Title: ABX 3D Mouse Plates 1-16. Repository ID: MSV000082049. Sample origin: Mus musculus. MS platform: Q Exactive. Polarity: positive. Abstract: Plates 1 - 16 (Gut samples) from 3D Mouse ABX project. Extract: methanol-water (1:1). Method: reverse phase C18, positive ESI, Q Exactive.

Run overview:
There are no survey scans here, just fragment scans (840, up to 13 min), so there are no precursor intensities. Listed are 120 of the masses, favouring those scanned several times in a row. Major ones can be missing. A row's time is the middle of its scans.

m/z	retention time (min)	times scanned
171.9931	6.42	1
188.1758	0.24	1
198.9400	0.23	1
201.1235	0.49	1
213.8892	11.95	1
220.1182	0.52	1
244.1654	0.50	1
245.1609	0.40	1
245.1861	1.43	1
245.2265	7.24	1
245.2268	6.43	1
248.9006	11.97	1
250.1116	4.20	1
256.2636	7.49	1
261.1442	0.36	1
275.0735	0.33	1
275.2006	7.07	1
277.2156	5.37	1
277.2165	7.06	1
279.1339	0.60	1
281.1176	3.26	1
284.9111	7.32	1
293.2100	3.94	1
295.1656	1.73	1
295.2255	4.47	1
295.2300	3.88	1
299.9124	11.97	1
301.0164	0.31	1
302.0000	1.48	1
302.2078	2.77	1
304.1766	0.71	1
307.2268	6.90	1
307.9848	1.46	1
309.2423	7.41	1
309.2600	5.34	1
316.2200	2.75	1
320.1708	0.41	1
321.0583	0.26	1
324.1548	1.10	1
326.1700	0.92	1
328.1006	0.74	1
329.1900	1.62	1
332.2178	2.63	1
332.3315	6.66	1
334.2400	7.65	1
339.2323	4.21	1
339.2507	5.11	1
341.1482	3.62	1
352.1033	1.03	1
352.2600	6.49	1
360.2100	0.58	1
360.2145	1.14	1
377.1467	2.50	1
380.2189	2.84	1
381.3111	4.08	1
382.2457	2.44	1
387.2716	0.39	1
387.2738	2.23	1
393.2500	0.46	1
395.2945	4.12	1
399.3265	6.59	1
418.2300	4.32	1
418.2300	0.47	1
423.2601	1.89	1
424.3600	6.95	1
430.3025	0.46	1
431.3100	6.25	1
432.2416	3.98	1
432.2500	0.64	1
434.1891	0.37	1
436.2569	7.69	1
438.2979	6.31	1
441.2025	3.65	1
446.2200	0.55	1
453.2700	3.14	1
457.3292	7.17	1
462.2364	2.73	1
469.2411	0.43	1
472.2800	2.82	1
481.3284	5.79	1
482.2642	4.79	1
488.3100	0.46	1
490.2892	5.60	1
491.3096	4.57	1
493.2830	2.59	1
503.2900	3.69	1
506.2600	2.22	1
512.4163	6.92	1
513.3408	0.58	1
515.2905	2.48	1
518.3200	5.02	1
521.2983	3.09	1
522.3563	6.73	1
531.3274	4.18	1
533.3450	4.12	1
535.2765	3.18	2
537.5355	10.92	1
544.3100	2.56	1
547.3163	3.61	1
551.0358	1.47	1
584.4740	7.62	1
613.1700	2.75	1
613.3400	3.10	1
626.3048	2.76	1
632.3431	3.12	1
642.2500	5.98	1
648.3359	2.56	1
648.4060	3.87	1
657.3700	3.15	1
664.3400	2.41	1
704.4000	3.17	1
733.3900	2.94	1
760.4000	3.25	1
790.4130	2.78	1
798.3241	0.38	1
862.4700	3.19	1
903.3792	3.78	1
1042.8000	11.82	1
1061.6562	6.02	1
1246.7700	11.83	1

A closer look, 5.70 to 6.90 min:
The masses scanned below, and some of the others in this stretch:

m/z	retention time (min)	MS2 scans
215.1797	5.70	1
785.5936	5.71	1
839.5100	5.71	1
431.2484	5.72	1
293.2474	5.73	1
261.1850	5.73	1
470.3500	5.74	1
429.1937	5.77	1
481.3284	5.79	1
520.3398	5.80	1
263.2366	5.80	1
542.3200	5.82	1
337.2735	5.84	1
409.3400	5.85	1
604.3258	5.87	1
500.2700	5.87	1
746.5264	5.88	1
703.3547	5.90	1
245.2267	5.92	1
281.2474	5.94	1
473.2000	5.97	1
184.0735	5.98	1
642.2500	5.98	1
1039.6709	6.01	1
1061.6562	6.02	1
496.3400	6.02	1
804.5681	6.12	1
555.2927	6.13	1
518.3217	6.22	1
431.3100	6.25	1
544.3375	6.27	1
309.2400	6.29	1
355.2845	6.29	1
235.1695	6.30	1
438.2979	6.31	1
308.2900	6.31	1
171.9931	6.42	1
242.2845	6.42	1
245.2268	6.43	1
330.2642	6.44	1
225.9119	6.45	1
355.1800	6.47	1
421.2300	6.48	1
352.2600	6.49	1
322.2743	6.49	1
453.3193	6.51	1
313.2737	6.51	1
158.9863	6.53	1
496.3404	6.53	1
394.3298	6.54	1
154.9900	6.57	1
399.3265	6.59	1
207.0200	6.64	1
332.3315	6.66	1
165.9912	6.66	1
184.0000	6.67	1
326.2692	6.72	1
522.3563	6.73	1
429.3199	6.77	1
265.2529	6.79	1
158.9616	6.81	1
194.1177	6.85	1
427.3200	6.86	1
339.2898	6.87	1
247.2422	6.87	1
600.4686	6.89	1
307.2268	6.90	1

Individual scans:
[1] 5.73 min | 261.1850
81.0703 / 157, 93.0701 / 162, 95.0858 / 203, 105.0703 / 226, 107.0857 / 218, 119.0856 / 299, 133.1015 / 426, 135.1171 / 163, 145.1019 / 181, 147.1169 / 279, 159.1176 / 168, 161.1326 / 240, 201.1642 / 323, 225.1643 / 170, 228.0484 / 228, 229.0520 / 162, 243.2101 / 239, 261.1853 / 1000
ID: Ion formula C17H25O2+; adduct and structure open. (p = 1.00)

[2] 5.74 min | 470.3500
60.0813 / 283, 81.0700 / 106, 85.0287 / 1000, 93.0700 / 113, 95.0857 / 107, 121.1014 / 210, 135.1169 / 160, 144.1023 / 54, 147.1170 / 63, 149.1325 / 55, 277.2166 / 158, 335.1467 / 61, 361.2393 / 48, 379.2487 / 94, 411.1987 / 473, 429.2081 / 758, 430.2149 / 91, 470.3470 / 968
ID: acylcarnitine; CAR 19:2;O2; C26H47NO6; [M+H]+.

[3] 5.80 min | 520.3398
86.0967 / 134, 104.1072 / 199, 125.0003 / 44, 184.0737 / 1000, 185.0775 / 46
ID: [M+H]+ of LPC 18:2, C26H50NO7P (rule-based lipid annotation).

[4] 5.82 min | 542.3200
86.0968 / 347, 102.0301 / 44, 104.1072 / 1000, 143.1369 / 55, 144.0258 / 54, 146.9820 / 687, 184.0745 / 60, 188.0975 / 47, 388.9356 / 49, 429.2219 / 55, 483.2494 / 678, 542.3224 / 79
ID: Elutes with scan 3, and the two masses fit one molecule, C26H50NO7P, as [M+H]+ there and [M+Na]+ here. The ion is then C26H50NNaO7P+.

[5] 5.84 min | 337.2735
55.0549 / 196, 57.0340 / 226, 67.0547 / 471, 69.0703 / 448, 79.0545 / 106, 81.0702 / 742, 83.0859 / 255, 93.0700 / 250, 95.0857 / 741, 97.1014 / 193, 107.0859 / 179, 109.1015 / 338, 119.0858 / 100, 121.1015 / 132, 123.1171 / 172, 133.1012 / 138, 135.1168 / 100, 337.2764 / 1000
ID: Ion formula C21H37O3+; adduct and structure open. (p = 1.00)

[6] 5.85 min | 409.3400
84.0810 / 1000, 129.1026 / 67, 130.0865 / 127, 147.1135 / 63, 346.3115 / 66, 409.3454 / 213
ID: C24H45N2O3+; most likely C24H44N2O3 as [M+H]+. No structure assigned. (p = 0.99)

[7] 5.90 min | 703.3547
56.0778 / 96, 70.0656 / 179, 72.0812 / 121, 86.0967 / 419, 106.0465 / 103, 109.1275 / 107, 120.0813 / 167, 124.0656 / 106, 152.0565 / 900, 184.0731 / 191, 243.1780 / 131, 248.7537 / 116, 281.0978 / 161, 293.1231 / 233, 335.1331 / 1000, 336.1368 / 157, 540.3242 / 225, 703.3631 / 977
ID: Ion formula probably C33H53N5NaO8S+. The selected precursor is its M+1 isotope peak. (p = 0.70)

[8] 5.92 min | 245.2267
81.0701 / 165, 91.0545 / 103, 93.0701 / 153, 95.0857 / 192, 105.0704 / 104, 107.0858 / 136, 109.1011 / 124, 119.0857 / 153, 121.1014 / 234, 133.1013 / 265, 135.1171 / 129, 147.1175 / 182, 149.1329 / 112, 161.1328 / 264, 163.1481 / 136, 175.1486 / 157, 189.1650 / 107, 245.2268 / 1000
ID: Ion formula C18H29+; adduct and structure open. (p = 1.00)

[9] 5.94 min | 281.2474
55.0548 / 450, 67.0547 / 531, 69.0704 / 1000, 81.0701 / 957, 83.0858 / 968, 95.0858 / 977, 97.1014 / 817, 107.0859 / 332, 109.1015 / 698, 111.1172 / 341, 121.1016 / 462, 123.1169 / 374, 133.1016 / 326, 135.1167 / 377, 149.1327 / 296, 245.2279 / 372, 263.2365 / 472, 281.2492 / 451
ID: Ion formula C18H33O2+; adduct and structure open. (p = 1.00) Likely class: Fatty Acyls.

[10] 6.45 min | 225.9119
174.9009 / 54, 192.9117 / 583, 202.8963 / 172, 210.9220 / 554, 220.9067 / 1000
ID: Likely inorganic or metal-containing ion. (p = 0.80)

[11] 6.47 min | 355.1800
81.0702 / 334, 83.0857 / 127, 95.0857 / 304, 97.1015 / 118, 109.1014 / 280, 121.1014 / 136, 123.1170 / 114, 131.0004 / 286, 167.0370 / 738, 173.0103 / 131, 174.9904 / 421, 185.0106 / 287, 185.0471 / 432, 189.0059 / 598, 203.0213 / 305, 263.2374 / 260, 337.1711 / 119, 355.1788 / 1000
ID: Precursor loses H2O to 337.1711. Fragments with one fitting formula: 121.1014 C9H13+, 109.1014 C8H13+, 95.0857 C7H11+, 83.0857 C6H11+, 81.0702 C6H9+.

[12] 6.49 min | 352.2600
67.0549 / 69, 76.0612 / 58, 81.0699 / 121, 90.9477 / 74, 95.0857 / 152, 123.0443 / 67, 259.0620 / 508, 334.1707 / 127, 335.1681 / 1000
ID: Fragments with one fitting formula: 123.0443 C7H7O2+, 95.0857 C7H11+, 81.0699 C6H9+, 67.0549 C5H7+.

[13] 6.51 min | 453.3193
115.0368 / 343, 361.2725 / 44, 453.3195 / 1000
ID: Ion formula probably C24H46NaO6+. (p = 0.55).
Structure candidates for C24H46O6 [M+Na]+, most likely first:
- Sorbitan stearate, CCCCCCCCCCCCCCCCCC(=O)OCC(O)C1OCC(O)C1O, p=10%
- other, p=90%

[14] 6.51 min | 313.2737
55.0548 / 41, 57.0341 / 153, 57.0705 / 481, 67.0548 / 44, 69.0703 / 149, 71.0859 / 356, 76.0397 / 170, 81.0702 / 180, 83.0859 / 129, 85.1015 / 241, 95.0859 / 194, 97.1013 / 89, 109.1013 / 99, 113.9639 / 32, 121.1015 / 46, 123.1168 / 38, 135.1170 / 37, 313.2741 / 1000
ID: Likely the lipid MG 16:0 (C19H38O4, [M+H-H2O]+). (p = 0.82)

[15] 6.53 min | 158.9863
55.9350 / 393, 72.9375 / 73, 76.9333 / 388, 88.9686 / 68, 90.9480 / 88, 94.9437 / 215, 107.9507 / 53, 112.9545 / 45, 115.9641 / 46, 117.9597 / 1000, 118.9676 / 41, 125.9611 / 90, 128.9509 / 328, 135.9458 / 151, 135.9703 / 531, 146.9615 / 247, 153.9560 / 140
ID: Likely inorganic or metal-containing ion. (p = 0.80)

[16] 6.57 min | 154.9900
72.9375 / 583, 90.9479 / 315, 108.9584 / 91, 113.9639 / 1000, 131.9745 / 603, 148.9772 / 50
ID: Likely inorganic or metal-containing ion. (p = 0.80)

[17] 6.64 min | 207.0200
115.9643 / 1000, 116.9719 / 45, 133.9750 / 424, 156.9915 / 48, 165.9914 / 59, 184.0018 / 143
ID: Likely inorganic or metal-containing ion. This scan alone may not settle the call. (p = 0.78)

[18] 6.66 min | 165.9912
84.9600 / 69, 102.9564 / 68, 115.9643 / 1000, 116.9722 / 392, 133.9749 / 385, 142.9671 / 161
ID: Likely inorganic or metal-containing ion. (p = 0.80)

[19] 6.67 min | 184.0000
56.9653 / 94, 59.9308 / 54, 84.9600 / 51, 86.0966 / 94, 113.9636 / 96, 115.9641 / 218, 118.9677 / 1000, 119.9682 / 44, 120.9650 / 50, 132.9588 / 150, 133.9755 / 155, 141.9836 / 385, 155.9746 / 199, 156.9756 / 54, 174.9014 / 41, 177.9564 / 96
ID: Likely inorganic or metal-containing ion. (p = 0.80)

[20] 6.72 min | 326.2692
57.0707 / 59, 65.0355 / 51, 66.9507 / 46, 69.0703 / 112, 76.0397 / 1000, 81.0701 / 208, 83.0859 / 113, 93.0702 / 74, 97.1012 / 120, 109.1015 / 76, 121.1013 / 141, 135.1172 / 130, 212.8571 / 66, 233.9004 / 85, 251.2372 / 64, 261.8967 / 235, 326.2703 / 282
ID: Likely the lipid FA 17:1 amide of glycine (C19H35NO3, [M+H]+). (p = 0.72)

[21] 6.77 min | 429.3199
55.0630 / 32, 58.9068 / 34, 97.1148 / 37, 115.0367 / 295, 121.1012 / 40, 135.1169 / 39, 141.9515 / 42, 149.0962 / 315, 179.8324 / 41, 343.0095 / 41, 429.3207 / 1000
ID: C22H46NaO6+; most likely C22H46O6 as [M+Na]+. No structure assigned. This scan alone may not settle the call. (p = 0.87)

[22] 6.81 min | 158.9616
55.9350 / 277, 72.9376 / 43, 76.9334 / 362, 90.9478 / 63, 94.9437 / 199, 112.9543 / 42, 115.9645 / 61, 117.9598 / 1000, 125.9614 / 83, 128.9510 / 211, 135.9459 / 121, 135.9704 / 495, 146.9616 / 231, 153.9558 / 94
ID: Likely salt cluster ion. (p = 0.80)

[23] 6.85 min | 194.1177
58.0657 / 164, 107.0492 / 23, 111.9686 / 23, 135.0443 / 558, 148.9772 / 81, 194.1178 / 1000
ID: [M]+ of C11H16NO2; best candidate, uncertain: (4-carboxyphenyl)methyl-trimethylazanium, C[N+](C)(C)Cc1ccc(C(=O)O)cc1. (p = 0.57).
Structure candidates for C11H16NO2 [M]+, most likely first:
- (4-carboxyphenyl)methyl-trimethylazanium, C[N+](C)(C)Cc1ccc(C(=O)O)cc1, p=57%
- (3-carboxyphenyl)methyl-trimethylazanium, C[N+](C)(C)Cc1cccc(C(=O)O)c1, p=6%
- other, p=37%

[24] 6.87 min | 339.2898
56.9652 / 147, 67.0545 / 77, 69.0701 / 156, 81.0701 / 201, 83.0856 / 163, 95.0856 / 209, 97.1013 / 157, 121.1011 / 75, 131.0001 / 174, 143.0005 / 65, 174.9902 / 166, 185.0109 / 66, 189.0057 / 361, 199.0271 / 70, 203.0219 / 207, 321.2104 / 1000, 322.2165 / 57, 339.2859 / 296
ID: Ion formula probably C21H39O3+. The call may need more than this one scan.

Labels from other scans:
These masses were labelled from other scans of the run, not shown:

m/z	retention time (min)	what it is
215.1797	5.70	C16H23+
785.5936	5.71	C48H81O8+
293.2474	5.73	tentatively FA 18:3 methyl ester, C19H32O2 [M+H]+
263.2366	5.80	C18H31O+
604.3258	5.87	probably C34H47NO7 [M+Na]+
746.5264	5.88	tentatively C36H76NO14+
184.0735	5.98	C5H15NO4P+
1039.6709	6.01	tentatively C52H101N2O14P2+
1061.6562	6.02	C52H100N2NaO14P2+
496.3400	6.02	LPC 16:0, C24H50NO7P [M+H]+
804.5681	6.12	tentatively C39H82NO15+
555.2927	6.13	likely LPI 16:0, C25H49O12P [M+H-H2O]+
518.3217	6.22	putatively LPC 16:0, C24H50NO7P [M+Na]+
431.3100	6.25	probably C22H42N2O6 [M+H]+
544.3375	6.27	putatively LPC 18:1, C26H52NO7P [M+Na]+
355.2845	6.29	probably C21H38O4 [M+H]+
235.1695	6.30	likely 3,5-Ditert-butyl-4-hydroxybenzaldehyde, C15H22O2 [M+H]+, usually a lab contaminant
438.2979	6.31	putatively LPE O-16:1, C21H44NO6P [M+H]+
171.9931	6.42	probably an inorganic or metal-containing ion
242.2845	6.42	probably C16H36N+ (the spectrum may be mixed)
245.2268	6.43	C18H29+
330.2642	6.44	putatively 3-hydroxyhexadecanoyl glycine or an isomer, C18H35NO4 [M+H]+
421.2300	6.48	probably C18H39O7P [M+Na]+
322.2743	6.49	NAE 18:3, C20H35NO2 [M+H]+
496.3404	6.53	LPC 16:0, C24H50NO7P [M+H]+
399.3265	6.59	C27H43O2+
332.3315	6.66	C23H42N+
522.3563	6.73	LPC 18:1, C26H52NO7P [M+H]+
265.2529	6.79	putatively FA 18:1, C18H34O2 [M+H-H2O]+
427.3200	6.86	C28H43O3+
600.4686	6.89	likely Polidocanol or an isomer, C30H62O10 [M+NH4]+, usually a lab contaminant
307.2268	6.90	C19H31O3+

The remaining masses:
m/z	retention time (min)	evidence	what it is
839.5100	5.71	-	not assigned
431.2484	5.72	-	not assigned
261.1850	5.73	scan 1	C17H25O2+
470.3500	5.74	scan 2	CAR 19:2;O2, C26H47NO6 [M+H]+
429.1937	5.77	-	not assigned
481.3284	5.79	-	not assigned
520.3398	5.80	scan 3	LPC 18:2, C26H50NO7P [M+H]+
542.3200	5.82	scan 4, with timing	probably [M+Na]+ of the molecule that gives 520.3398 (LPC 18:2)
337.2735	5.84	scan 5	C21H37O3+
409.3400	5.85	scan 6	probably C24H44N2O3 [M+H]+
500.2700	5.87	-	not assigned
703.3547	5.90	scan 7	perhaps an isotope peak of C33H53N5NaO8S+
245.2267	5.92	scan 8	C18H29+
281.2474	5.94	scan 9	C18H33O2+
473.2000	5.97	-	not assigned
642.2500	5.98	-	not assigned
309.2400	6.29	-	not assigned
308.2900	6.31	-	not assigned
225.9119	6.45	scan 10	probably an inorganic or metal-containing ion
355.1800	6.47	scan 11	not assigned
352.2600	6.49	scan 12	not assigned
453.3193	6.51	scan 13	tentatively C24H46NaO6+
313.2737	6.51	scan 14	likely MG 16:0, C19H38O4 [M+H-H2O]+
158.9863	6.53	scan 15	probably an inorganic or metal-containing ion
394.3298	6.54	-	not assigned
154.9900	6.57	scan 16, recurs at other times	probably an inorganic or metal-containing ion (perhaps background, or a peak's tail)
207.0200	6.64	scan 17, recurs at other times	probably an inorganic or metal-containing ion (perhaps background, or a peak's tail)
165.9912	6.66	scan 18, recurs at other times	probably an inorganic or metal-containing ion (perhaps background, or a peak's tail)
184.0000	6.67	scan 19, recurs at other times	probably an inorganic or metal-containing ion (perhaps background, or a peak's tail)
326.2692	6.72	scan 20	likely FA 17:1 amide of glycine, C19H35NO3 [M+H]+
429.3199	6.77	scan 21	probably C22H46O6 [M+Na]+
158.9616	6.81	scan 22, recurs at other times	probably a salt cluster ion (perhaps background, or a peak's tail)
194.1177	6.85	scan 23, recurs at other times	tentatively (4-carboxyphenyl)methyl-trimethylazanium, C11H16NO2 [M]+, usually a lab contaminant (perhaps background, or a peak's tail)
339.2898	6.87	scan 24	tentatively C21H39O3+
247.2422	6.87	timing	probably [M+H-2H2O]+ of the molecule that gives 265.2529 (putatively FA 18:1)

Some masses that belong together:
- At 5.80 min, 2 masses probably come from one molecule, LPC 18:2 (C26H50NO7P): 520.3398 [M+H]+ and 542.3200 [M+Na]+.
- At 6.79 min, 2 masses probably come from one molecule, putatively FA 18:1 (C18H34O2): 265.2529 [M+H-H2O]+ and 247.2422 [M+H-2H2O]+.